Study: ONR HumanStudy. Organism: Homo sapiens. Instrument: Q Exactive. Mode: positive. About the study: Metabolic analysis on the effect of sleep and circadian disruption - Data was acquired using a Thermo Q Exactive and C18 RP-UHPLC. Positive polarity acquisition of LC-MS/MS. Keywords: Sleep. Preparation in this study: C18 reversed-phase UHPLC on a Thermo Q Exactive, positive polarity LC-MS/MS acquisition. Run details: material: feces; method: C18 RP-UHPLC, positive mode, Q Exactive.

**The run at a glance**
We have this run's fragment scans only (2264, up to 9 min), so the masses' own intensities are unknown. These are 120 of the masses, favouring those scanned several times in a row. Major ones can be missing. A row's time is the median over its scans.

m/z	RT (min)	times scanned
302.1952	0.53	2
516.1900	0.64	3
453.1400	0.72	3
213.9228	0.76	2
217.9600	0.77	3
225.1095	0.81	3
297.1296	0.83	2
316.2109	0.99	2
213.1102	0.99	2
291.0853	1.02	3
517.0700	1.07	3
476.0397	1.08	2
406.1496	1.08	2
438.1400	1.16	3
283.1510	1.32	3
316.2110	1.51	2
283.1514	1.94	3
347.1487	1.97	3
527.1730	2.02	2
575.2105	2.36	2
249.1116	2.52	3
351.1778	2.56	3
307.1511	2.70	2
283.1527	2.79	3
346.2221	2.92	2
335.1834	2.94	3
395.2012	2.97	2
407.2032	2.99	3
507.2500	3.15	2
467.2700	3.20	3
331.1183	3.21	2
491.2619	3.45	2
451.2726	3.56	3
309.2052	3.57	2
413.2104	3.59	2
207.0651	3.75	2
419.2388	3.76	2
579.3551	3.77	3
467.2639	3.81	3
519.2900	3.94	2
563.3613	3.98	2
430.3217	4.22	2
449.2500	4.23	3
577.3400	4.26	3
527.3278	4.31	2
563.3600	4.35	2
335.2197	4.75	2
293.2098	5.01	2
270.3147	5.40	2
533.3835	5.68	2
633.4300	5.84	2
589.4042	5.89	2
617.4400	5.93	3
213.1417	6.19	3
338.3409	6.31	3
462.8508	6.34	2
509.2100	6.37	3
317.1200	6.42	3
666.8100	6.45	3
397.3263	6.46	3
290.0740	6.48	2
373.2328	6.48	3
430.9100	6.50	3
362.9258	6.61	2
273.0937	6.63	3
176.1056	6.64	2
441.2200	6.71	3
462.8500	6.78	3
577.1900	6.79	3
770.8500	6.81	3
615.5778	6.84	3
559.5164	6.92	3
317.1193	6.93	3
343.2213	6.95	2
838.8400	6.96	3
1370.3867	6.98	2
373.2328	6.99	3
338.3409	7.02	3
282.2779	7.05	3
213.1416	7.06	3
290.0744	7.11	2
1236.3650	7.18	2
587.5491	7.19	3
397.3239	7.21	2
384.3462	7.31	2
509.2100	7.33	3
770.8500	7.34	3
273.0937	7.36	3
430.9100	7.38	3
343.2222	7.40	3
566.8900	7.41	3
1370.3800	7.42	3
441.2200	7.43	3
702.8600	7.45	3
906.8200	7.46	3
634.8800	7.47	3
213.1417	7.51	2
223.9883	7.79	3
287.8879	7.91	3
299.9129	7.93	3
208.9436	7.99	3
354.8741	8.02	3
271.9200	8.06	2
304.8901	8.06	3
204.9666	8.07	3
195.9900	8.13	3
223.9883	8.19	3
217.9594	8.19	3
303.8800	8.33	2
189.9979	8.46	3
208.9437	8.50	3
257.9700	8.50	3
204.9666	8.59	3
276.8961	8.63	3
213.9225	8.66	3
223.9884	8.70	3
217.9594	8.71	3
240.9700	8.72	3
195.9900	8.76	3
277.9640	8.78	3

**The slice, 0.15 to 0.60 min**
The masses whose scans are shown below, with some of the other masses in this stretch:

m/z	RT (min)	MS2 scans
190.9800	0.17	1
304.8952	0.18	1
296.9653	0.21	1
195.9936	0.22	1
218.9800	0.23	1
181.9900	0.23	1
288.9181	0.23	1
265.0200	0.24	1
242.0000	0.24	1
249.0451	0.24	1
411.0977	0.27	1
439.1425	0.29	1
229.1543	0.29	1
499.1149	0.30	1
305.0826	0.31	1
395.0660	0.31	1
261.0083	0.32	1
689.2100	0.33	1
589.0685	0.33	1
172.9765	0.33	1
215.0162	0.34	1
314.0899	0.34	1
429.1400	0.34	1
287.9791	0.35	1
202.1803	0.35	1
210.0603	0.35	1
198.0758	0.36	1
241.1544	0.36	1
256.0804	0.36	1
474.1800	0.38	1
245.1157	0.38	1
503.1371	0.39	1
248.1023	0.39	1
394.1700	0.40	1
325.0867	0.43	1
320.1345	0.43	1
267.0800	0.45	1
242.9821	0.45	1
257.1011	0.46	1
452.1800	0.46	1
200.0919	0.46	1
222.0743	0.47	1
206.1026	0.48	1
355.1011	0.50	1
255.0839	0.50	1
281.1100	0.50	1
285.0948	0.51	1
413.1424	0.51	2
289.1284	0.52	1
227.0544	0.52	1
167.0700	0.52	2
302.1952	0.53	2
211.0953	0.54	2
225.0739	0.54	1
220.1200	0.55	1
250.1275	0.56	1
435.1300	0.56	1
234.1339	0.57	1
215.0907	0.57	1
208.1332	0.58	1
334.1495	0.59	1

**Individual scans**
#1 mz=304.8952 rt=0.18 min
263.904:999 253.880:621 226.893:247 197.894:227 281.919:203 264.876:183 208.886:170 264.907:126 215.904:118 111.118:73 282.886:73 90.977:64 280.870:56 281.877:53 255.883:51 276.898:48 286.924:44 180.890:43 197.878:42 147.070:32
Reads as inorganic or metal-containing ion. Confidence 0.80.

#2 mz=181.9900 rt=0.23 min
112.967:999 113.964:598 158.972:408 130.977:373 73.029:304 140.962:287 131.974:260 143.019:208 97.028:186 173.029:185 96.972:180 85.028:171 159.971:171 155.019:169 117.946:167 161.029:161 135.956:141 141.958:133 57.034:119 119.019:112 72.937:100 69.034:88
Reads as inorganic or metal-containing ion. Confidence 0.80.

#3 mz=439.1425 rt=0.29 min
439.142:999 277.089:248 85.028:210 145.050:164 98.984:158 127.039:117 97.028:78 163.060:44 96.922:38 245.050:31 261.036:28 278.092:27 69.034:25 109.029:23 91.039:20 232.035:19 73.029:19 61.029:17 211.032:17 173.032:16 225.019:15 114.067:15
C15H28NaO13+; most likely C15H28O13 as [M+Na]+. No structure assigned. Confidence 0.92.
Annotated peaks:
439.142 = C15H28NaO13+ precursor
277.089 = C9H18NaO8+
245.050 = C6H13O10+
163.060 = C6H11O5+
145.050 = C6H9O4+
127.039 = C6H7O3+
109.029 = C6H5O2+
97.028 = C5H5O2+
91.039 = C3H7O3+
85.028 = C4H5O2+
73.029 = C3H5O2+
69.034 = C4H5O+
61.029 = C2H5O2+

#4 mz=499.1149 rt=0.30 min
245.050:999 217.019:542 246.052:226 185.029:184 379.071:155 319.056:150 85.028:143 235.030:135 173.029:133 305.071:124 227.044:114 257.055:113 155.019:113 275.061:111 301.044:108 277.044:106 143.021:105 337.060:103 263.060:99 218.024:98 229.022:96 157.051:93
Precursor loses C6H10O5 to 337.060, C6H12O6 to 319.056. No confident formula. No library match.

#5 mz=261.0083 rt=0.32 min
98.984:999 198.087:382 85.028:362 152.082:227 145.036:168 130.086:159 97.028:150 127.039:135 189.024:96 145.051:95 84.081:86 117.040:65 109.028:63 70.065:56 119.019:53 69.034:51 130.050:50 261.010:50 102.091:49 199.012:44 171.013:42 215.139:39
No confident formula. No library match.

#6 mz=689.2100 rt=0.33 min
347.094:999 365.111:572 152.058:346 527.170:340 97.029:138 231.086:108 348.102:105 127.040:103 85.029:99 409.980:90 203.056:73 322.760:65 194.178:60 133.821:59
C24H42NaO21+; most likely C24H42O21 as [M+Na]+. No structure assigned. Confidence 0.77.
Annotated peaks:
203.056 = C8H11O6+
127.040 = C6H7O3+
97.029 = C5H5O2+
85.029 = C4H5O2+
Candidates for C24H42O21 [M+Na]+, with the chance of each:
OCC1OC(OC2C(OC3(COC4(CO)OC(CO)C(O)C4O)OC(CO)C(O)C3O)OC(CO)C(O)C2O)C(O)C(O)C1O, p=18%
Nystose, OCC1OC(OC2(COC3(COC4(CO)OC(CO)C(O)C4O)OC(CO)C(O)C3O)OC(CO)C(O)C2O)C(O)C(O)C1O, p=8%
something else, p=74%

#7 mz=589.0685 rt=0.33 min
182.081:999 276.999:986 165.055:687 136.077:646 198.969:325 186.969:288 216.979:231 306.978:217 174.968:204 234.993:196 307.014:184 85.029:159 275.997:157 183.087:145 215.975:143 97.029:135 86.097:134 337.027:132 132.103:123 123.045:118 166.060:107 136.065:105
Small ions: 132.103 C6H14NO2+, 86.097 C5H12N+, 85.029 C4H5O2+. No confident formula. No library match.

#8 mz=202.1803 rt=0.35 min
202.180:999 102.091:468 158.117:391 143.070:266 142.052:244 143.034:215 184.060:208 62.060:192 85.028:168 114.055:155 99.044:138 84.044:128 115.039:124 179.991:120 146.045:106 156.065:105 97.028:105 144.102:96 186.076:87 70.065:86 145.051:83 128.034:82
Tentative composition C11H24NO2+.

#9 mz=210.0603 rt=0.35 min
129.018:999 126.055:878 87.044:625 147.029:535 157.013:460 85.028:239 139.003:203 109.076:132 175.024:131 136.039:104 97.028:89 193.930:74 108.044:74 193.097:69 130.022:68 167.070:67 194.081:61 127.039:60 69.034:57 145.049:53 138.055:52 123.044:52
C6H12NO7+; most likely C6H8O7 as [M+NH4]+. No structure assigned. Confidence 0.97.
Annotated peaks:
175.024 = C6H7O6+
157.013 = C6H5O5+
147.029 = C5H7O5+
129.018 = C5H5O4+
97.028 = C5H5O2+
87.044 = C4H7O2+
85.028 = C4H5O2+
69.034 = C4H5O+
Candidates for C6H8O7 [M+NH4]+, with the chance of each:
Citric acid, O=C(O)CC(O)(CC(=O)O)C(=O)O, p=49%
3,5,6-trihydroxy-4-oxooxane-2-carboxylic acid, O=C1C(O)C(O)OC(C(=O)O)C1O, p=4%
Glucaro-1,4-lactone, O=C1OC(C(O)C(=O)O)C(O)C1O, p=4%
2-(dioxiran-3-ylmethyl)-2-hydroxybutanedioic acid, O=C(O)CC(O)(CC1OO1)C(=O)O, p=3%
something else, p=40%

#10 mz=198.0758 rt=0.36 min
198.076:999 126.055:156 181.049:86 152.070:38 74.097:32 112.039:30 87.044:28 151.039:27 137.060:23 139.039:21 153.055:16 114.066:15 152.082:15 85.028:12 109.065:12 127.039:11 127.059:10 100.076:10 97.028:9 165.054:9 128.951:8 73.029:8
Ion formula C9H12NO4+; adduct and structure open. Confidence 1.00.
Annotated peaks:
198.076 = C9H12NO4+ precursor
181.049 = C9H9O4+
153.055 = C8H9O3+
152.070 = C8H10NO2+
151.039 = C8H7O3+
139.039 = C7H7O3+
137.060 = C8H9O2+
127.039 = C6H7O3+
126.055 = C6H8NO2+
112.039 = C5H6NO2+
109.065 = C7H9O+
100.076 = C5H10NO+
97.028 = C5H5O2+
87.044 = C4H7O2+
85.028 = C4H5O2+
73.029 = C3H5O2+

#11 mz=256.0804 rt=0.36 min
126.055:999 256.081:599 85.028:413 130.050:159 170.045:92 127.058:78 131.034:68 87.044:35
Ion formula C11H14NO6+; adduct and structure open. Confidence 0.99. Class: Carboxylic acids and derivatives.
Annotated peaks:
256.081 = C11H14NO6+ precursor
170.045 = C7H8NO4+
131.034 = C5H7O4+
130.050 = C5H8NO3+
126.055 = C6H8NO2+
85.028 = C4H5O2+
Candidates for C11H13NO6 [M+H]+, with the chance of each:
Diroximel, COC(=O)C=CC(=O)OCCN1C(=O)CCC1=O, p=35%
2-(3-hydroxy-2-methyl-4-oxo-1-pyridinyl)pentanedioic acid, Cc1c(O)c(=O)ccn1C(CCC(=O)O)C(=O)O, p=20%
something else, p=45%

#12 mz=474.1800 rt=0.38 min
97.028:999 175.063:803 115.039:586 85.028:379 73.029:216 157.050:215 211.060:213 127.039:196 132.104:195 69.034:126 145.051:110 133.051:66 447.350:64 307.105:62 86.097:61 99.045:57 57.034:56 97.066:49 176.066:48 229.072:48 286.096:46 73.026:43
Ion formula C17H32NO14+; adduct and structure open. Confidence 0.99.
Annotated peaks:
229.072 = C10H13O6+
211.060 = C10H11O5+
157.050 = C7H9O4+
145.051 = C6H9O4+
133.051 = C5H9O4+
127.039 = C6H7O3+
115.039 = C5H7O3+
99.045 = C5H7O2+
97.066 = C6H9O+
97.028 = C5H5O2+
85.028 = C4H5O2+
73.029 = C3H5O2+
69.034 = C4H5O+
57.034 = C3H5O+

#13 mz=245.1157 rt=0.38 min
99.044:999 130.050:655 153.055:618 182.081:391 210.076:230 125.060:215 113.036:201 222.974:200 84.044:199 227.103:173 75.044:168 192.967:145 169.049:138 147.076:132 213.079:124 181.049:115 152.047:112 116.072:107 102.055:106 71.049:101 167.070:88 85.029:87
Precursor loses C5H7NO3 to 116.072. Small ions: 116.072 C5H10NO2+, 85.029 C4H5O2+, 75.044 C3H7O2+. No confident formula. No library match.

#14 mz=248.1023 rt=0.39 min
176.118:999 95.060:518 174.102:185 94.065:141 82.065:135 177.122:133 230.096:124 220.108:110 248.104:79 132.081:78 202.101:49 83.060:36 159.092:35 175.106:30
Ion formula C12H14N3O3+; adduct and structure open. Confidence 0.98. Class: Carboxylic acids and derivatives.
Annotated peaks:
248.104 = C12H14N3O3+ precursor
220.108 = C11H14N3O2+
176.118 = C10H14N3+
174.102 = C10H12N3+
132.081 = C9H10N+
95.060 = C5H7N2+
94.065 = C6H8N+
82.065 = C5H8N+

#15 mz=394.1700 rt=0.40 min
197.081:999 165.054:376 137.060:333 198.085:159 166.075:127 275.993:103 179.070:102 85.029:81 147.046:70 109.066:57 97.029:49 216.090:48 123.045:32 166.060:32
C16H28NO10+; most likely C16H24O10 as [M+NH4]+. No structure assigned. Confidence 0.98.
Annotated peaks:
197.081 = C10H13O4+
179.070 = C10H11O3+
165.054 = C9H9O3+
137.060 = C8H9O2+
109.066 = C7H9O+
97.029 = C5H5O2+
85.029 = C4H5O2+
Candidates for C16H24O10 [M+NH4]+, with the chance of each:
Guaiacylglycerol 2-glucoside, COc1cc(C(O)C(CO)OC2OC(CO)C(O)C(O)C2O)ccc1O, p=6%
COc1cc(C(O)C(O)CO)ccc1OC1OC(CO)C(O)C(O)C1O, p=6%
something else, p=88%

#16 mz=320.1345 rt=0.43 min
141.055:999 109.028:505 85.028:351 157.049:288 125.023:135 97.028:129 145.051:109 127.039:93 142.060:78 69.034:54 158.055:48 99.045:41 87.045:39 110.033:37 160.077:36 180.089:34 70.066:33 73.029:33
C13H22NO8+; most likely C13H18O8 as [M+NH4]+. No structure assigned. Confidence 0.99.
Annotated peaks:
157.049 = C7H9O4+
141.055 = C7H9O3+
127.039 = C6H7O3+
125.023 = C6H5O3+
109.028 = C6H5O2+
99.045 = C5H7O2+
97.028 = C5H5O2+
85.028 = C4H5O2+
69.034 = C4H5O+
Candidates for C13H18O8 [M+NH4]+, with the chance of each:
Methoxybenzenediol + O-Hex, COc1cc(O)ccc1OC1OC(CO)C(O)C(O)C1O, p=26%
COc1cc(O)cc(OC2OC(CO)C(O)C(O)C2O)c1, p=13%
Tachioside, COc1cc(OC2OC(CO)C(O)C(O)C2O)ccc1O, p=12%
COc1ccc(O)c(OC2OC(CO)C(O)C(O)C2O)c1, p=7%
COc1c(O)cccc1OC1OC(CO)C(O)C(O)C1O, p=6%
something else, p=36%

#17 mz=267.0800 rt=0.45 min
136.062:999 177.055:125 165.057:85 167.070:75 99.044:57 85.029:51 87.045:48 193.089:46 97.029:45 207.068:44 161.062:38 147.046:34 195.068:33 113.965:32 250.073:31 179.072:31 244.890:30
Tentative formulas, best first: C12H15N2O3S+ 0.68. Top candidate: [M+H]+ of C12H14N2O3S. Assuming C12H15N2O3S+: peaks explained: 177.055 C10H9O3+, 167.070 C9H11O3+, 99.044 C5H7O2+, 97.029 C5H5O2+, 87.045 C4H7O2+, 85.029 C4H5O2+. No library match.

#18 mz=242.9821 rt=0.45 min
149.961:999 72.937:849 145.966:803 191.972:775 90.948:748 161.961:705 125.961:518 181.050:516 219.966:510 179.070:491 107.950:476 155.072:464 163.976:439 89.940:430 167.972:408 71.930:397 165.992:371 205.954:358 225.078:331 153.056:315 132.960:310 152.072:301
Reads as inorganic or metal-containing ion. Confidence 0.80.

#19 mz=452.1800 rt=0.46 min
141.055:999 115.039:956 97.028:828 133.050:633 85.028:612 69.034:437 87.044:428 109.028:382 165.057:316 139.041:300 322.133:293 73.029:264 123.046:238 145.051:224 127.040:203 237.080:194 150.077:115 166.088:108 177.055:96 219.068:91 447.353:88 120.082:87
Ion formula C18H30NO12+; adduct and structure open. Confidence 0.99.
Annotated peaks:
177.055 = C10H9O3+
150.077 = C5H12NO4+
141.055 = C7H9O3+
139.041 = C7H7O3+
133.050 = C5H9O4+
127.040 = C6H7O3+
123.046 = C7H7O2+
115.039 = C5H7O3+
109.028 = C6H5O2+
97.028 = C5H5O2+
87.044 = C4H7O2+
85.028 = C4H5O2+
73.029 = C3H5O2+
69.034 = C4H5O+

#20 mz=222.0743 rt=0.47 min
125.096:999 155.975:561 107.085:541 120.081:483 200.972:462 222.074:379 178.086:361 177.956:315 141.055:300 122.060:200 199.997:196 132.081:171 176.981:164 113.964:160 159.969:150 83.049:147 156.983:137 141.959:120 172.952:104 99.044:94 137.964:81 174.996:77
Ion formula C9H13NNaO4+; adduct and structure open. This ion alone may not settle the call. Confidence 0.97.
Annotated peaks:
222.074 = C9H13NNaO4+ precursor
141.055 = C7H9O3+
122.060 = C7H8NO+
120.081 = C8H10N+
107.085 = C8H11+
99.044 = C5H7O2+
83.049 = C5H7O+

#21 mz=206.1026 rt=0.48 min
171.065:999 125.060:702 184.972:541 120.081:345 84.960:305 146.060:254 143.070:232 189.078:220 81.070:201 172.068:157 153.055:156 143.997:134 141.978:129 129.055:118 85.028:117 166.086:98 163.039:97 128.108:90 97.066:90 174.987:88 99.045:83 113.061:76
C8H16NO5+; most likely C8H12O5 as [M+NH4]+. No structure assigned. Confidence 0.95.
Annotated peaks:
171.065 = C8H11O4+
153.055 = C8H9O3+
143.070 = C7H11O3+
129.055 = C6H9O3+
125.060 = C7H9O2+
113.061 = C6H9O2+
99.045 = C5H7O2+
97.066 = C6H9O+
85.028 = C4H5O2+
81.070 = C6H9+

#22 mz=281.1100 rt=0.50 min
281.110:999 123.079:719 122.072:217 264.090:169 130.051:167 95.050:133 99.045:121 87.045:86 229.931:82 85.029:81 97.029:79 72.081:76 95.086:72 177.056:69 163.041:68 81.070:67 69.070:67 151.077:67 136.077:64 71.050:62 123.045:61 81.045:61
Small ions: 95.086 C7H11+, 87.045 C4H7O2+, 85.029 C4H5O2+, 81.070 C6H9+, 81.045 C4H5N2+, 72.081 C4H10N+, 69.070 C5H9+. No confident formula. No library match.

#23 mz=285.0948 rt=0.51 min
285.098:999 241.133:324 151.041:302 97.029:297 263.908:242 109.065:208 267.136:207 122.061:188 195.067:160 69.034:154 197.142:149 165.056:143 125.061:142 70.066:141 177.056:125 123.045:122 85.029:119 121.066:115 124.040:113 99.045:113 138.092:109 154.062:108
Precursor loses C6H8O6 to 109.065. Small ions: 85.029 C4H5O2+, 70.066 C4H8N+. Commonly read as 70.066 (proline immonium), though other structures fit. No confident formula. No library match.

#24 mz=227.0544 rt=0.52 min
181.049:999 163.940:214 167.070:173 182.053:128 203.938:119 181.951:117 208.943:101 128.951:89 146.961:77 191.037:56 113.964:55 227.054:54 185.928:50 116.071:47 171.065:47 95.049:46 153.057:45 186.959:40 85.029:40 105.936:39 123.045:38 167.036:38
C10H11O6+; most likely C10H10O6 as [M+H]+. No structure assigned. Confidence 0.98.
Annotated peaks:
227.054 = C10H11O6+ precursor
181.049 = C9H9O4+
171.065 = C8H11O4+
95.049 = C6H7O+

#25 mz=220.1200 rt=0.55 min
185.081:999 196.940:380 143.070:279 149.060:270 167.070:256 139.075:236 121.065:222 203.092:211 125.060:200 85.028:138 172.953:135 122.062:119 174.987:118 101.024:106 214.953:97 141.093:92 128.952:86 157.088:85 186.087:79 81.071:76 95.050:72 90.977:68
C9H18NO5+; most likely C9H14O5 as [M+NH4]+. No structure assigned. Confidence 0.92.
Annotated peaks:
203.092 = C9H15O5+
185.081 = C9H13O4+
167.070 = C9H11O3+
149.060 = C9H9O2+
143.070 = C7H11O3+
141.093 = C8H13O2+
139.075 = C8H11O2+
125.060 = C7H9O2+
121.065 = C8H9O+
101.024 = C4H5O3+
95.050 = C6H7O+
85.028 = C4H5O2+
81.071 = C6H9+

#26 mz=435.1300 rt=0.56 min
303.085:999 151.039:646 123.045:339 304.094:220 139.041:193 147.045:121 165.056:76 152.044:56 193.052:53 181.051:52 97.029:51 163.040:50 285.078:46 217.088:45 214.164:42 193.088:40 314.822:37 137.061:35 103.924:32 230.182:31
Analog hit: a known compound | OCC1OC(Oc2cc(O)c3c(c2)OC(c2ccc(O)c(O)c2)C(O)C3)C(O)C1O | [M+H]+ | delta +12.0000 | +C. Likely C21H22O10, observed as [M+H]+. Treat the relationship as a lead only.
Annotated peaks:
303.085 = C16H15O6+
285.078 = C16H13O5+
181.051 = C9H9O4+
165.056 = C9H9O3+
163.040 = C9H7O3+
151.039 = C8H7O3+
147.045 = C9H7O2+
137.061 = C8H9O2+
123.045 = C7H7O2+
97.029 = C5H5O2+

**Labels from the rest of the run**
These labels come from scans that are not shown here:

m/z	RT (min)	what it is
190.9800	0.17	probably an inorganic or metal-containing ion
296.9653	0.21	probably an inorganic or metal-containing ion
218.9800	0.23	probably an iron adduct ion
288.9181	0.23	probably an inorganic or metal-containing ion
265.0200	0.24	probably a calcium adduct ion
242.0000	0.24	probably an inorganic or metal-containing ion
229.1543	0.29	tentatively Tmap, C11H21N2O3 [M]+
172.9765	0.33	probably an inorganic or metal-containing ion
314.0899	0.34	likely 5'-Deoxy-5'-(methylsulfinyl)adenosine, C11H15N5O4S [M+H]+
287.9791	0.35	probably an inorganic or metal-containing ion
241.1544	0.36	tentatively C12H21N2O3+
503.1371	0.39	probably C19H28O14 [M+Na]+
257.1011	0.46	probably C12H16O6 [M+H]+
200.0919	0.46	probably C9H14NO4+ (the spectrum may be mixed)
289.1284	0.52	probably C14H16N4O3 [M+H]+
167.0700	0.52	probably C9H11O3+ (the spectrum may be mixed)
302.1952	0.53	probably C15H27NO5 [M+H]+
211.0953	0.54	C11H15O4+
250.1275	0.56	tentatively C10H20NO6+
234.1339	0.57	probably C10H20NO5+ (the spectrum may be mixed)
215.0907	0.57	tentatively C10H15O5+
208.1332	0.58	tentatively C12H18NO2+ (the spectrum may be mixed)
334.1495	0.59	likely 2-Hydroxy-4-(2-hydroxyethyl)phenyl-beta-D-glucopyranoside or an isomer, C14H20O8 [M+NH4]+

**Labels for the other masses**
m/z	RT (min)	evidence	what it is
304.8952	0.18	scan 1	probably an inorganic or metal-containing ion
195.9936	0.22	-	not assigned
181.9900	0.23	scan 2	probably an inorganic or metal-containing ion
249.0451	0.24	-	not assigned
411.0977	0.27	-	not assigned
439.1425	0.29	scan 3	probably C15H28O13 [M+Na]+
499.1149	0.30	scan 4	not assigned
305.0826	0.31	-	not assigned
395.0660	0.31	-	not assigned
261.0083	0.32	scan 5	not assigned
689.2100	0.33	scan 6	probably C24H42O21 [M+Na]+
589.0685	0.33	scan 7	not assigned
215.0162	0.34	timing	probably [M+Na]+ of the molecule that gives 210.0603 (C6H8O7)
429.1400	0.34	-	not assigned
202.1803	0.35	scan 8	tentatively C11H24NO2+
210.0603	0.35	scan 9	probably C6H8O7 [M+NH4]+
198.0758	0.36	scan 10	C9H12NO4+
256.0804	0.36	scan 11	C11H14NO6+
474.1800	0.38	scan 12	C17H32NO14+
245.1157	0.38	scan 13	not assigned
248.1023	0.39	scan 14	C12H14N3O3+
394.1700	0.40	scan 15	probably C16H24O10 [M+NH4]+
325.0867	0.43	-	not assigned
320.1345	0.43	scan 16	probably C13H18O8 [M+NH4]+
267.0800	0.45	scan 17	not assigned
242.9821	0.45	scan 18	probably an inorganic or metal-containing ion
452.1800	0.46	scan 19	C18H30NO12+
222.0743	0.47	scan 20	probably C9H13NNaO4+
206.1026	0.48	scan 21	probably C8H12O5 [M+NH4]+
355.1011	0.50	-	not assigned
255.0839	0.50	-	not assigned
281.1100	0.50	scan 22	not assigned
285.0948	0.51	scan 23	not assigned
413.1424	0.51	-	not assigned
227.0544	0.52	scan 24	probably C10H10O6 [M+H]+
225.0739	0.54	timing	probably [M+Na]+ of the molecule that gives 220.1200 (C9H14O5)
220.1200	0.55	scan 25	probably C9H14O5 [M+NH4]+
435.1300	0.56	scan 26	probably C21H22O10 [M+H]+

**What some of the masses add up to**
- At 0.35 min, 2 masses probably come from one molecule, C6H8O7: 210.0603 [M+NH4]+ and 215.0162 [M+Na]+.
- At 0.55 min, 2 masses probably come from one molecule, C9H14O5: 220.1200 [M+NH4]+ and 225.0739 [M+Na]+.